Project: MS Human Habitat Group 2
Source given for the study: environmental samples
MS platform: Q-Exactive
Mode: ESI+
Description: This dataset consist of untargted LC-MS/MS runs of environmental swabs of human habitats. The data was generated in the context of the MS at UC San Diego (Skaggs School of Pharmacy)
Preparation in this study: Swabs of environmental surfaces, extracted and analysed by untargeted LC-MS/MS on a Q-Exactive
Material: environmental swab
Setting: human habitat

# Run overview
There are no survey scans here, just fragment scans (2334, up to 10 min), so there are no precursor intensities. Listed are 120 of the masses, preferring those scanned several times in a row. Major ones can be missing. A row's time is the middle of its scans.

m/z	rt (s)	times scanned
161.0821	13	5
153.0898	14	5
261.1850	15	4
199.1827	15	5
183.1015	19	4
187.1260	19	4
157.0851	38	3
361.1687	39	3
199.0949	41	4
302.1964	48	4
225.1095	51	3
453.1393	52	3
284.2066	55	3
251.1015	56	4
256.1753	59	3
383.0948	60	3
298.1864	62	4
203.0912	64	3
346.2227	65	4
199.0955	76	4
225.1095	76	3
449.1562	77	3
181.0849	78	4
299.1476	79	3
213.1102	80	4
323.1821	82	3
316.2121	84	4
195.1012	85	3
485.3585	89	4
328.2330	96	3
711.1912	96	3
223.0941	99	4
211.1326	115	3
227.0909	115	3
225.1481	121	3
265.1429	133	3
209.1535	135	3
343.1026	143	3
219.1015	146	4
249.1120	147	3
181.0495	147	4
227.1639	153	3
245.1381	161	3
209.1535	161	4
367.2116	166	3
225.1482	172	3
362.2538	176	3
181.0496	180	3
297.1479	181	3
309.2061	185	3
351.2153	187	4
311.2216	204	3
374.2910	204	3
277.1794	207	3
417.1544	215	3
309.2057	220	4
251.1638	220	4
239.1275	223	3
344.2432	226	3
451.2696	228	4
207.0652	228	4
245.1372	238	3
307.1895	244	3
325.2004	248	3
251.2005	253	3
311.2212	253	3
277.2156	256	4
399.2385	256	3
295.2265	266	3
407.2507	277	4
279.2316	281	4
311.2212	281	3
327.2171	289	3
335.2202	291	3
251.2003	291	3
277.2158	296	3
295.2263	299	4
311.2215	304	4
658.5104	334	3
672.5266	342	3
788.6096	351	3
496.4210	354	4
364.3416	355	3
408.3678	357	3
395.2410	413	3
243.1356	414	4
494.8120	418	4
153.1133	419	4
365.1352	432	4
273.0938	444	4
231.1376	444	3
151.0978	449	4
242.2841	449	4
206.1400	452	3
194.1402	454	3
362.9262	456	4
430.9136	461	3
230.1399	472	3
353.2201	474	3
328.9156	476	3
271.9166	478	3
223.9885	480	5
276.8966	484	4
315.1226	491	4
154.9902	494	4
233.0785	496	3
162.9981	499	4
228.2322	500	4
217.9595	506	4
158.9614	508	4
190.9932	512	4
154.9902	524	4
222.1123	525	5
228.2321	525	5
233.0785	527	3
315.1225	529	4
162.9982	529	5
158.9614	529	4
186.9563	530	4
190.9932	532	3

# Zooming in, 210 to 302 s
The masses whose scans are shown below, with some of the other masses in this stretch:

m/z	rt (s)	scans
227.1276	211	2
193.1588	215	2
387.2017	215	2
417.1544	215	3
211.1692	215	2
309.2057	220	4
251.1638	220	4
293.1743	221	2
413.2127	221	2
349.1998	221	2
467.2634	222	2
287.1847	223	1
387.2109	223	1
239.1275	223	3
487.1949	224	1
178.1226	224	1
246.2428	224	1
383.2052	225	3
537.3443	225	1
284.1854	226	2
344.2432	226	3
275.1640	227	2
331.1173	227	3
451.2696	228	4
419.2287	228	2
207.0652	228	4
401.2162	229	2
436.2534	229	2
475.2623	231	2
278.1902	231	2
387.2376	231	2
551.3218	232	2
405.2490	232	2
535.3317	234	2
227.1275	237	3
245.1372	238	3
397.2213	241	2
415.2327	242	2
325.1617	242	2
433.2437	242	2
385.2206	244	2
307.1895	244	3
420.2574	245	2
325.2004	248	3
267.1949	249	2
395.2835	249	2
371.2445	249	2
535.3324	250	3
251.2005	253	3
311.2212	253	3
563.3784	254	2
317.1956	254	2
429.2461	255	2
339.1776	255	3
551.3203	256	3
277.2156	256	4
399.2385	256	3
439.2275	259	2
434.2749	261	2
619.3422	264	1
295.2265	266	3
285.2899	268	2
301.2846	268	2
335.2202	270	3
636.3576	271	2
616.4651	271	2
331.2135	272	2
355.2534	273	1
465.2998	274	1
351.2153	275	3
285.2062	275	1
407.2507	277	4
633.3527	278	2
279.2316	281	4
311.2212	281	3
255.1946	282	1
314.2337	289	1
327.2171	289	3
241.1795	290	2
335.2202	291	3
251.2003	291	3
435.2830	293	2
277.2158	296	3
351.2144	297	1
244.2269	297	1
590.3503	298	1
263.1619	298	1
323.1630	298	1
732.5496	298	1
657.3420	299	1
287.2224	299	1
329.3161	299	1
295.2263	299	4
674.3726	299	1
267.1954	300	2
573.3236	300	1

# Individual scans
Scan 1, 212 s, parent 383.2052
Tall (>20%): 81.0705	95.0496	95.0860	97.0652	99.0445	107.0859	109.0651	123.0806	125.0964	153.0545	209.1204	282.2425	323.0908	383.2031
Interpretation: Low-mass fragments fit 109.0651 C7H9O+, 107.0859 C8H11+, 99.0445 C5H7O2+, 97.0652 C6H9O+, 95.0860 C7H11+, 95.0496 C6H7O+, 81.0705 C6H9+.

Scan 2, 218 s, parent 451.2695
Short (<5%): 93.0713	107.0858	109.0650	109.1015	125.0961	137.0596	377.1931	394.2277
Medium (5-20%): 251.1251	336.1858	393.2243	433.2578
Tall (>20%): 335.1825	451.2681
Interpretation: Low-mass fragments fit 109.1015 C8H13+, 109.0650 C7H9O+, 107.0858 C8H11+.

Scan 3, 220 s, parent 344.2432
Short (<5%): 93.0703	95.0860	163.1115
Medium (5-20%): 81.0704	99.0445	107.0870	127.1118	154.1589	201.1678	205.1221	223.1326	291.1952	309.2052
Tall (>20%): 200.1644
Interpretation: Composition C18H34NO5+; not identified further. A better scan would help confirm this.
Assigned peaks: 81.0704 C6H9+; 93.0703 C7H9+; 95.0860 C7H11+; 99.0445 C5H7O2+; 127.1118 C8H15O+; 154.1589 C10H20N+ loss of C8H14O5; 163.1115 C11H15O+; 200.1644 C11H22NO2+ loss of C7H12O3; 291.1952 C18H27O3+ loss of 2 H2O + NH3

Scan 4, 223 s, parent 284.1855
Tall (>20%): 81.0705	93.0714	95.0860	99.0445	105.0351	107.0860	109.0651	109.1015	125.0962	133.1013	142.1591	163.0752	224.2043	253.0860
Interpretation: Composition C15H26NO4+; not identified further.
Assigned peaks: 81.0705 C6H9+; 95.0860 C7H11+ loss of C8H15NO4; 99.0445 C5H7O2+ loss of C10H19NO2; 107.0860 C8H11+ loss of C7H15NO4; 109.0651 C7H9O+ loss of C8H17NO3; 109.1015 C8H13+ loss of C7H13NO4; 133.1013 C10H13+ loss of C5H13NO4

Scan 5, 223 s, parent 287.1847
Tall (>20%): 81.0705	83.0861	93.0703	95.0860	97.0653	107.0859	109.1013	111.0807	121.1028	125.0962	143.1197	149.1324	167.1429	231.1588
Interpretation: Low-mass fragments fit 149.1324 C11H17+, 111.0807 C7H11O+, 109.1013 C8H13+, 107.0859 C8H11+, 97.0653 C6H9O+, 95.0860 C7H11+, 93.0703 C7H9+, 83.0861 C6H11+, 81.0705 C6H9+.

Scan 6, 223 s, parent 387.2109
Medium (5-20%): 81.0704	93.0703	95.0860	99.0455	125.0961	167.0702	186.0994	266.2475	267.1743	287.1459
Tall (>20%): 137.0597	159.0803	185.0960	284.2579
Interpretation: Low-mass fragments fit 95.0860 C7H11+, 93.0703 C7H9+, 81.0704 C6H9+.

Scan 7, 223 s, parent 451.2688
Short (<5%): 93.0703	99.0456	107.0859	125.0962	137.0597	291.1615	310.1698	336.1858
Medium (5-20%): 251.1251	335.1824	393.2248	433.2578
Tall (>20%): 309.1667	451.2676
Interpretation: Low-mass fragments fit 107.0859 C8H11+, 93.0703 C7H9+.

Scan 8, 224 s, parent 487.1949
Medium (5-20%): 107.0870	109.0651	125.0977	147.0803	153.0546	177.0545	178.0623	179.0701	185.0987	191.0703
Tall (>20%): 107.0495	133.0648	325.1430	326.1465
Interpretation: Mass differences fit C6H10O5 to 325.1430. Low-mass fragments fit 109.0651 C7H9O+, 107.0495 C7H7O+.

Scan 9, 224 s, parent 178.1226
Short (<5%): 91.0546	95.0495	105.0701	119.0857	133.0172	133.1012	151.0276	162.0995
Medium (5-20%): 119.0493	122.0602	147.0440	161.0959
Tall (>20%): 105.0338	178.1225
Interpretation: Ion C11H16NO+, likely [M+H]+ of C11H15NO; structure open.
Assigned peaks: 91.0546 C7H7+ loss of C4H9NO; 95.0495 C6H7O+ loss of C5H9N; 105.0338 C7H5O+ loss of C4H11N; 105.0701 C8H9+ loss of C3H7NO; 119.0493 C8H7O+ loss of C3H9N; 119.0857 C9H11+ loss of C2H5NO; 122.0602 C7H8NO+ loss of C4H8; 133.1012 C10H13+ loss of CH3NO; 161.0959 C11H13O+ loss of NH3; 178.1225 precursor

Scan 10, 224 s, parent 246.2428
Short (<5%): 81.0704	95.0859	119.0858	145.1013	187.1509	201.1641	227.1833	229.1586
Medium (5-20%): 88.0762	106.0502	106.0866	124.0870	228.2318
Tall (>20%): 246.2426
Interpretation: Tentative composition C14H32NO2+.

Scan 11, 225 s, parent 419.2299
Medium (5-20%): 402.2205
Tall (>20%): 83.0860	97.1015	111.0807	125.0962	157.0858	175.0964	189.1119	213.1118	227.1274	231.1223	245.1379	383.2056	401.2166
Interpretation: Low-mass fragments fit 111.0807 C7H11O+, 97.1015 C7H13+, 83.0860 C6H11+.

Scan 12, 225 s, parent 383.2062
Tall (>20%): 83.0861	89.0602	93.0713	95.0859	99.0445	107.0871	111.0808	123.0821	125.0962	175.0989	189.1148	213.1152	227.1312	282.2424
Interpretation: Low-mass fragments fit 111.0808 C7H11O+, 99.0445 C5H7O2+, 95.0859 C7H11+, 89.0602 C4H9O2+, 83.0861 C6H11+. Commonly read as 89.0602 (polyethylene glycol unit), though other structures fit.

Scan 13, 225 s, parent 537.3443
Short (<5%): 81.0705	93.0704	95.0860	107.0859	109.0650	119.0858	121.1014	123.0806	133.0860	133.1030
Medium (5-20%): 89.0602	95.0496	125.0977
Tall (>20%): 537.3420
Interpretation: Low-mass fragments fit 133.0860 C6H13O3+, 119.0858 C9H11+, 109.0650 C7H9O+, 107.0859 C8H11+, 95.0860 C7H11+, 95.0496 C6H7O+, 93.0704 C7H9+, 89.0602 C4H9O2+, 81.0705 C6H9+. Commonly read as 133.0860 (polyethylene glycol unit), 89.0602 (polyethylene glycol unit), though other structures fit.

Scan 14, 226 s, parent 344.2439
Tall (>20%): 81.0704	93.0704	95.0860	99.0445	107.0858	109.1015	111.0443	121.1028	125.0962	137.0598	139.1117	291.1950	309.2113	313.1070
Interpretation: Tentative composition C18H34NO5+. A better scan would help confirm this.
Assigned peaks: 81.0704 C6H9+; 93.0704 C7H9+; 95.0860 C7H11+; 99.0445 C5H7O2+; 107.0858 C8H11+; 109.1015 C8H13+; 111.0443 C6H7O2+; 137.0598 C8H9O2+; 139.1117 C9H15O+; 291.1950 C18H27O3+ loss of 2 H2O + NH3

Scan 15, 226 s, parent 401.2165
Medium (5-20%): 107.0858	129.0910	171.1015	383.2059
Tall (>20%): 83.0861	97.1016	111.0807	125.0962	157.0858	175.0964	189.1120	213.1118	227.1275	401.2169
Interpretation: Tentative composition C20H33O8+.
Assigned peaks: 83.0861 C6H11+; 97.1016 C7H13+; 107.0858 C8H11+; 111.0807 C7H11O+; 129.0910 C7H13O2+; 157.0858 C8H13O3+; 171.1015 C9H15O3+; 175.0964 C8H15O4+; 189.1120 C9H17O4+; 213.1118 C11H17O4+ loss of C9H16O4; 227.1275 C12H19O4+ loss of C8H14O4; 383.2059 C20H31O7+ loss of H2O; 401.2169 precursor

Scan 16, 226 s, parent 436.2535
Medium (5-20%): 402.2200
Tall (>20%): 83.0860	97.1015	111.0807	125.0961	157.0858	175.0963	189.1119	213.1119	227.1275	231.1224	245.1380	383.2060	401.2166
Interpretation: Tentative composition C20H38NO9+.
Assigned peaks: 83.0860 C6H11+; 97.1015 C7H13+; 111.0807 C7H11O+; 157.0858 C8H13O3+; 175.0963 C8H15O4+; 189.1119 C9H17O4+; 213.1119 C11H17O4+; 227.1275 C12H19O4+; 231.1224 C11H19O5+; 245.1380 C12H21O5+ loss of C8H17NO4; 383.2060 C20H31O7+ loss of 2 H2O + NH3; 401.2166 C20H33O8+ loss of H2O + NH3

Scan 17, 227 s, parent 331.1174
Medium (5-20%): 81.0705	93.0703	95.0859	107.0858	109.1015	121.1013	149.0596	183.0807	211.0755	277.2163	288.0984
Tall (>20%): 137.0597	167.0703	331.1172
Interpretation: Ion C18H19O6+, likely [M+H]+ of C18H18O6; structure open.
Assigned peaks: 81.0705 C6H9+; 93.0703 C7H9+; 95.0859 C7H11+; 107.0858 C8H11+; 109.1015 C8H13+; 137.0597 C8H9O2+ loss of C10H10O4; 149.0596 C9H9O2+ loss of C9H10O4; 167.0703 C9H11O3+ loss of C9H8O3; 183.0807 C13H11O+ loss of C5H8O5; 211.0755 C14H11O2+ loss of C4H8O4; 331.1172 precursor

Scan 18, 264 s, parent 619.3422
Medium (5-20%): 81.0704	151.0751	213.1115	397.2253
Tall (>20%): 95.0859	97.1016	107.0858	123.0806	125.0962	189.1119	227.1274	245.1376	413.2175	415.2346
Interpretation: Tentative composition C29H51N2O12+. This ion alone may not settle the call.
Assigned peaks: 81.0704 C6H9+; 95.0859 C7H11+; 97.1016 C7H13+; 107.0858 C8H11+; 151.0751 C9H11O2+; 189.1119 C9H17O4+; 227.1274 C12H19O4+; 413.2175 C21H33O8+; 415.2346 C21H35O8+

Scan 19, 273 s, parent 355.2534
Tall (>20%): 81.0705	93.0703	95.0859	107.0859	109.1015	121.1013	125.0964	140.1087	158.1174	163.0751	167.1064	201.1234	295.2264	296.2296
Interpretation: Low-mass fragments fit 109.1015 C8H13+, 107.0859 C8H11+, 95.0859 C7H11+, 93.0703 C7H9+, 81.0705 C6H9+.

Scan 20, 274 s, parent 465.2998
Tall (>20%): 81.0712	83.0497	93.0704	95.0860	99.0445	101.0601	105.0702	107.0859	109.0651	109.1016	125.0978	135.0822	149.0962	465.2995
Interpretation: Tentative composition C30H41O4+.
Assigned peaks: 83.0497 C5H7O+; 93.0704 C7H9+; 95.0860 C7H11+; 99.0445 C5H7O2+; 101.0601 C5H9O2+; 105.0702 C8H9+; 107.0859 C8H11+; 109.0651 C7H9O+; 109.1016 C8H13+; 149.0962 C10H13O+; 465.2995 precursor

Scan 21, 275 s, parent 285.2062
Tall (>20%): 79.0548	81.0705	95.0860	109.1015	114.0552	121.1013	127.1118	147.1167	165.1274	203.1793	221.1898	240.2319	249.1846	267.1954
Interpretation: Composition C16H29O4+; not identified further.
Assigned peaks: 79.0548 C6H7+; 81.0705 C6H9+; 95.0860 C7H11+ loss of C9H18O4; 109.1015 C8H13+ loss of C8H16O4; 127.1118 C8H15O+ loss of C8H14O3; 147.1167 C11H15+; 165.1274 C11H17O+ loss of C5H12O3; 203.1793 C15H23+; 221.1898 C15H25O+ loss of CH2O2 + H2O; 249.1846 C16H25O2+ loss of 2 H2O; 267.1954 C16H27O3+ loss of H2O

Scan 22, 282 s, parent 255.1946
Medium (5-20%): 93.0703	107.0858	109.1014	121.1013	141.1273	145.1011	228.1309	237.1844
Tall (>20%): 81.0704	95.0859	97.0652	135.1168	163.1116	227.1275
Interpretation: Composition C15H27O3+; not identified further.
Assigned peaks: 81.0704 C6H9+ loss of C9H18O3; 93.0703 C7H9+ loss of C8H18O3; 95.0859 C7H11+ loss of C8H16O3; 97.0652 C6H9O+ loss of C9H18O2; 107.0858 C8H11+ loss of C7H16O3; 109.1014 C8H13+ loss of C7H14O3; 135.1168 C10H15+ loss of C5H12O3; 141.1273 C9H17O+ loss of C6H10O2; 237.1844 C15H25O2+ loss of H2O

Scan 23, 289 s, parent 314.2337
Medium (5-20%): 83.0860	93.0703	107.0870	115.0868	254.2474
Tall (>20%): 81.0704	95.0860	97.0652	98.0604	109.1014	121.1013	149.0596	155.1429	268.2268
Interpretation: Tentative composition C17H32NO4+.
Assigned peaks: 81.0704 C6H9+; 83.0860 C6H11+; 93.0703 C7H9+; 95.0860 C7H11+; 97.0652 C6H9O+; 98.0604 C5H8NO+; 109.1014 C8H13+; 149.0596 C9H9O2+; 155.1429 C10H19O+ loss of C7H13NO3; 268.2268 C16H30NO2+ loss of CH2O2

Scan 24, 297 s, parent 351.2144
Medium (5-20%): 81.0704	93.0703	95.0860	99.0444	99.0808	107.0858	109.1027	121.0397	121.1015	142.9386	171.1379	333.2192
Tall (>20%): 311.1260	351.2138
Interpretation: Low-mass fragments fit 107.0858 C8H11+, 99.0808 C6H11O+, 99.0444 C5H7O2+, 95.0860 C7H11+, 93.0703 C7H9+, 81.0704 C6H9+.

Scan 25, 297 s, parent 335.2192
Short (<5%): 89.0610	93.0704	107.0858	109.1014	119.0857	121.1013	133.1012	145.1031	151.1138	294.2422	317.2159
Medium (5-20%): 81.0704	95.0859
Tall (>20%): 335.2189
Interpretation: Ion C18H32NaO4+, likely [M+Na]+ of C18H32O4; structure open. A better scan would help confirm this.
Assigned peaks: 81.0704 C6H9+; 93.0704 C7H9+; 95.0859 C7H11+; 107.0858 C8H11+; 109.1014 C8H13+; 119.0857 C9H11+; 133.1012 C10H13+; 335.2189 precursor

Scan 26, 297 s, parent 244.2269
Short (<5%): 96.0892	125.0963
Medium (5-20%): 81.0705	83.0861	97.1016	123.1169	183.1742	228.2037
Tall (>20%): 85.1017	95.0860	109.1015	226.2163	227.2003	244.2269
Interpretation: Tentatively N-lauroylethanolamine, CCCCCCCCCCCC(=O)NCCO or a related isomer (C14H29NO2, [M+H]+). Class: Organonitrogen compounds.
Assigned peaks: 81.0705 C6H9+; 83.0861 C6H11+ loss of C8H19NO2; 85.1017 C6H13+ loss of C8H17NO2; 95.0860 C7H11+; 97.1016 C7H13+ loss of C7H17NO2; 109.1015 C8H13+; 123.1169 C9H15+; 183.1742 C12H23O+ loss of C2H7NO; 226.2163 C14H28NO+ loss of H2O; 227.2003 C14H27O2+ loss of NH3; 244.2269 precursor

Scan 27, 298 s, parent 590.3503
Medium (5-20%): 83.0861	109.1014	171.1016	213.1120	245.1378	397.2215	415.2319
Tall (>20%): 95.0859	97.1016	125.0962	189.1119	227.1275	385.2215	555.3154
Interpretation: Tentative composition C29H52NO11+. A better scan would help confirm this.
Assigned peaks: 83.0861 C6H11+; 95.0859 C7H11+; 97.1016 C7H13+; 109.1014 C8H13+; 171.1016 C9H15O3+; 189.1119 C9H17O4+; 213.1120 C11H17O4+; 227.1275 C12H19O4+; 245.1378 C12H21O5+; 385.2215 C20H33O7+; 397.2215 C21H33O7+ loss of C8H19NO4; 415.2319 C21H35O8+ loss of C8H17NO3; 555.3154 C29H47O10+ loss of H2O + NH3

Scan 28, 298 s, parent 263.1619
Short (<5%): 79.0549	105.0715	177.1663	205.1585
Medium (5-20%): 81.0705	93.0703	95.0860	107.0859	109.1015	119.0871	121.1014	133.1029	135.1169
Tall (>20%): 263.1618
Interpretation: Tentative composition C14H24NaO3+.
Assigned peaks: 79.0549 C6H7+ loss of C8H17NaO3; 81.0705 C6H9+ loss of C8H15NaO3; 93.0703 C7H9+ loss of C7H15NaO3; 95.0860 C7H11+ loss of C7H13NaO3; 107.0859 C8H11+ loss of C6H13NaO3; 109.1015 C8H13+ loss of C6H11NaO3; 135.1169 C10H15+ loss of C4H9NaO3; 205.1585 C14H21O+; 263.1618 precursor

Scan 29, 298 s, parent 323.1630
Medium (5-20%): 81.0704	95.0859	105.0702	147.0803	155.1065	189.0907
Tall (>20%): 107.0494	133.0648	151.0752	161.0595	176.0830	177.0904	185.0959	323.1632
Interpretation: Candidate ion formulas, none certain: C21H23O3+, score 0.42. Low-mass fragments fit 107.0494 C7H7O+, 105.0702 C8H9+, 95.0859 C7H11+, 81.0704 C6H9+.

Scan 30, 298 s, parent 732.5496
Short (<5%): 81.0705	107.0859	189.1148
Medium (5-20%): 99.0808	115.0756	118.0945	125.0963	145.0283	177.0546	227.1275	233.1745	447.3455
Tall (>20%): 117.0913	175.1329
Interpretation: Tentatively PPG (12), CC(O)COC(C)COC(C)COC(C)COC(C)COC(C)COC(C)COC(C)COC(C)COC(C)COC(C)COC(C)CO (C36H74O13, [M+NH4]+). Class: Organooxygen compounds.
Assigned peaks: 81.0705 C6H9+; 99.0808 C6H11O+; 107.0859 C8H11+; 115.0756 C6H11O2+; 117.0913 C6H13O2+; 145.0283 C9H5O2+; 175.1329 C9H19O3+; 177.0546 C10H9O3+; 227.1275 C12H19O4+; 233.1745 C12H25O4+
Ranked candidates for C36H74O13 [M+NH4]+: PPG (12), CC(O)COC(C)COC(C)COC(C)COC(C)COC(C)COC(C)COC(C)COC(C)COC(C)COC(C)COC(C)CO, p=0.69; OCCCOCCCOCCCOCCCOCCCOCCCOCCCOCCCOCCCOCCCOCCCOCCCO, p=0.05; something else, p=0.26

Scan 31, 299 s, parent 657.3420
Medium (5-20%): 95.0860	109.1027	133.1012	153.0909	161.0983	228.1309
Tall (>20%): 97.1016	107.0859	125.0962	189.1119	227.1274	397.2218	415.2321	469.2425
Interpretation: Low-mass fragments fit 133.1012 C10H13+, 107.0859 C8H11+, 97.1016 C7H13+, 95.0860 C7H11+.

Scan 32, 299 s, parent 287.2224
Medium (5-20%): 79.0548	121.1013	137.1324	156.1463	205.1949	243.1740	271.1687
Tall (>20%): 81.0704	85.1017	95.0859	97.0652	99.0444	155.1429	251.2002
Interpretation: Tentative composition C16H31O4+.
Assigned peaks: 79.0548 C6H7+; 81.0704 C6H9+; 85.1017 C6H13+; 95.0859 C7H11+ loss of C9H20O4; 97.0652 C6H9O+ loss of C10H22O3; 99.0444 C5H7O2+ loss of C11H24O2; 137.1324 C10H17+ loss of C6H14O4; 155.1429 C10H19O+ loss of C6H12O3; 205.1949 C15H25+; 251.2002 C16H27O2+ loss of 2 H2O

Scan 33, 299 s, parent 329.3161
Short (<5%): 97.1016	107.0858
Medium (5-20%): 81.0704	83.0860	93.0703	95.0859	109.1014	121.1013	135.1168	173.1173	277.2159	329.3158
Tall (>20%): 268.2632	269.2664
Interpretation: Tentatively N,N-dimethyl-3-(tetradecanoylamino)propan-1-amine oxide, CCCCCCCCCCCCCC(=O)NCCC[N+](C)(C)[O-] or a related isomer (C19H40N2O2, [M+H]+). Class: Fatty Acyls.
Assigned peaks: 81.0704 C6H9+; 83.0860 C6H11+; 93.0703 C7H9+; 95.0859 C7H11+; 97.1016 C7H13+; 107.0858 C8H11+; 109.1014 C8H13+; 135.1168 C10H15+; 268.2632 C17H34NO+ loss of C2H7NO; 329.3158 precursor

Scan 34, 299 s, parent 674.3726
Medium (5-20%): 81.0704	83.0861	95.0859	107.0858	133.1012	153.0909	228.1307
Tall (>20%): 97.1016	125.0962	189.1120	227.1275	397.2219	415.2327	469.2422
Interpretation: Low-mass fragments fit 133.1012 C10H13+, 107.0858 C8H11+, 97.1016 C7H13+, 95.0859 C7H11+, 83.0861 C6H11+, 81.0704 C6H9+.

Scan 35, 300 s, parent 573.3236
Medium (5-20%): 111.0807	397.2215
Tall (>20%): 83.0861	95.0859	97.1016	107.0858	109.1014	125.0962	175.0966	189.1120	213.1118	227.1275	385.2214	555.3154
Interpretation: Candidate ion formulas, none certain: C27H50NaO11+, score 0.16. Mass differences fit H2O to 555.3154. Low-mass fragments fit 111.0807 C7H11O+, 109.1014 C8H13+, 107.0858 C8H11+, 97.1016 C7H13+, 95.0859 C7H11+, 83.0861 C6H11+.

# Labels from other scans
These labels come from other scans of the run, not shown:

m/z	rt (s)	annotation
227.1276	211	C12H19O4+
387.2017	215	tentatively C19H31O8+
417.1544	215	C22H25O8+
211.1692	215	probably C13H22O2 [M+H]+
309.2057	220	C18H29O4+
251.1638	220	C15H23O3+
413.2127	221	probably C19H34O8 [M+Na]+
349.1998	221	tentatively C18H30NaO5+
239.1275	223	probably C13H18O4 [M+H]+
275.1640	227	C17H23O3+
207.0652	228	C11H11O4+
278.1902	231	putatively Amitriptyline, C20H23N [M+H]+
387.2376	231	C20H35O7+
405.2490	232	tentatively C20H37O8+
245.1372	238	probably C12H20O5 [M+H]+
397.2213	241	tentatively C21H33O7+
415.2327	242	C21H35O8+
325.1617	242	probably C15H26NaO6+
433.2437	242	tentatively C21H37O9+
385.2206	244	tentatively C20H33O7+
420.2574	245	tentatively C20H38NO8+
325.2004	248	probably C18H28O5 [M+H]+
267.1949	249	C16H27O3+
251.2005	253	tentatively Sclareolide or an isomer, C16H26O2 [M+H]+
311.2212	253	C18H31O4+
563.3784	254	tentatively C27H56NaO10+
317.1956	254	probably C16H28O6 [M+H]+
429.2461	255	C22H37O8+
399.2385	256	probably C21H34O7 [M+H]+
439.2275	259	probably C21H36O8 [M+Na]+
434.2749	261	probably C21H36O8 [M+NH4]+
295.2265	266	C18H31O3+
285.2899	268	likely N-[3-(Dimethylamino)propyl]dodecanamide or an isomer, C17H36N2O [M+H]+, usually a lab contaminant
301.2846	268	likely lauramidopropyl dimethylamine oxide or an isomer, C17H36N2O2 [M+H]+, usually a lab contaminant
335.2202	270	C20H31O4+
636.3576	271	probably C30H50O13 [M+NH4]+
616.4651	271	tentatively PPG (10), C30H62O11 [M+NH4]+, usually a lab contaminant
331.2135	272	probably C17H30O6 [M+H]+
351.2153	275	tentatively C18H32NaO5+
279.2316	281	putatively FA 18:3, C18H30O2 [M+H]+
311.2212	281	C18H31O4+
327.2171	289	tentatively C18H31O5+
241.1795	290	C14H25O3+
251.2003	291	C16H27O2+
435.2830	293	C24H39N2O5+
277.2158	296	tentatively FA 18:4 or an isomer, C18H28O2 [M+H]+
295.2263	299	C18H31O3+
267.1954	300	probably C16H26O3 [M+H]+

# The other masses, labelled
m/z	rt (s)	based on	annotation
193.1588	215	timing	probably [M+H-H2O]+ of the molecule that gives 211.1692 (C13H22O2)
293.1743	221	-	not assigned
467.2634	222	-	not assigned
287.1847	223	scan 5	not assigned
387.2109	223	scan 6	not assigned
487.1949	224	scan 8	not assigned
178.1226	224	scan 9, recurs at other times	probably C11H15NO [M+H]+ (perhaps background, or a peak's tail)
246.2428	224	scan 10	tentatively C14H32NO2+
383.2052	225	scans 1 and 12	not assigned
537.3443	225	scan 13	not assigned
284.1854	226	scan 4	C15H26NO4+
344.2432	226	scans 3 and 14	probably C18H34NO5+
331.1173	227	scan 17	probably C18H18O6 [M+H]+
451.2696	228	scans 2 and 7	not assigned
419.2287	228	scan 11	not assigned
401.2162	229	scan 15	tentatively C20H33O8+
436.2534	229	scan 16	tentatively C20H38NO9+
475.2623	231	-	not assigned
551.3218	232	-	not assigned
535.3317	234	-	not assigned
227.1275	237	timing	probably [M+H-H2O]+ of the molecule that gives 245.1372 (C12H20O5)
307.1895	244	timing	probably [M+H-H2O]+ of the molecule that gives 325.2004 (C18H28O5)
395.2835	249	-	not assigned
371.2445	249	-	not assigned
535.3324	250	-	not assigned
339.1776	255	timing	probably [M+Na]+ of the molecule that gives 317.1956 (C16H28O6)
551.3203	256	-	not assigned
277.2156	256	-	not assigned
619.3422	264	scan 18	tentatively C29H51N2O12+
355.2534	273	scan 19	not assigned
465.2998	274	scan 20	tentatively C30H41O4+
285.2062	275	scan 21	C16H29O4+
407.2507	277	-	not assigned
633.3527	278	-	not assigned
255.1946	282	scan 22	C15H27O3+
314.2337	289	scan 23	tentatively C17H32NO4+
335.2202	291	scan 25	probably C18H32O4 [M+Na]+
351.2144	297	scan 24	not assigned
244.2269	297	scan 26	tentatively N-lauroylethanolamine or an isomer, C14H29NO2 [M+H]+
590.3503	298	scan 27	tentatively C29H52NO11+
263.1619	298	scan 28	tentatively C14H24NaO3+
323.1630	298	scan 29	not assigned
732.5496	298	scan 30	tentatively PPG (12), C36H74O13 [M+NH4]+, usually a lab contaminant
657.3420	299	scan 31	not assigned
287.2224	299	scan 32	tentatively C16H31O4+
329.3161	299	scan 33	tentatively N,N-dimethyl-3-(tetradecanoylamino)propan-1-amine oxide or an isomer, C19H40N2O2 [M+H]+, usually a lab contaminant
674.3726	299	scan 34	not assigned
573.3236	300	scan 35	not assigned

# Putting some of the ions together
- At 215 s, 2 masses probably come from one molecule, C13H22O2: 211.1692 [M+H]+ and 193.1588 [M+H-H2O]+.
- At 238 s, 2 masses probably come from one molecule, C12H20O5: 245.1372 [M+H]+ and 227.1275 [M+H-H2O]+.
- At 248 s, 2 masses probably come from one molecule, C18H28O5: 325.2004 [M+H]+ and 307.1895 [M+H-H2O]+.
- At 254 s, 2 masses probably come from one molecule, C16H28O6: 317.1956 [M+H]+ and 339.1776 [M+Na]+.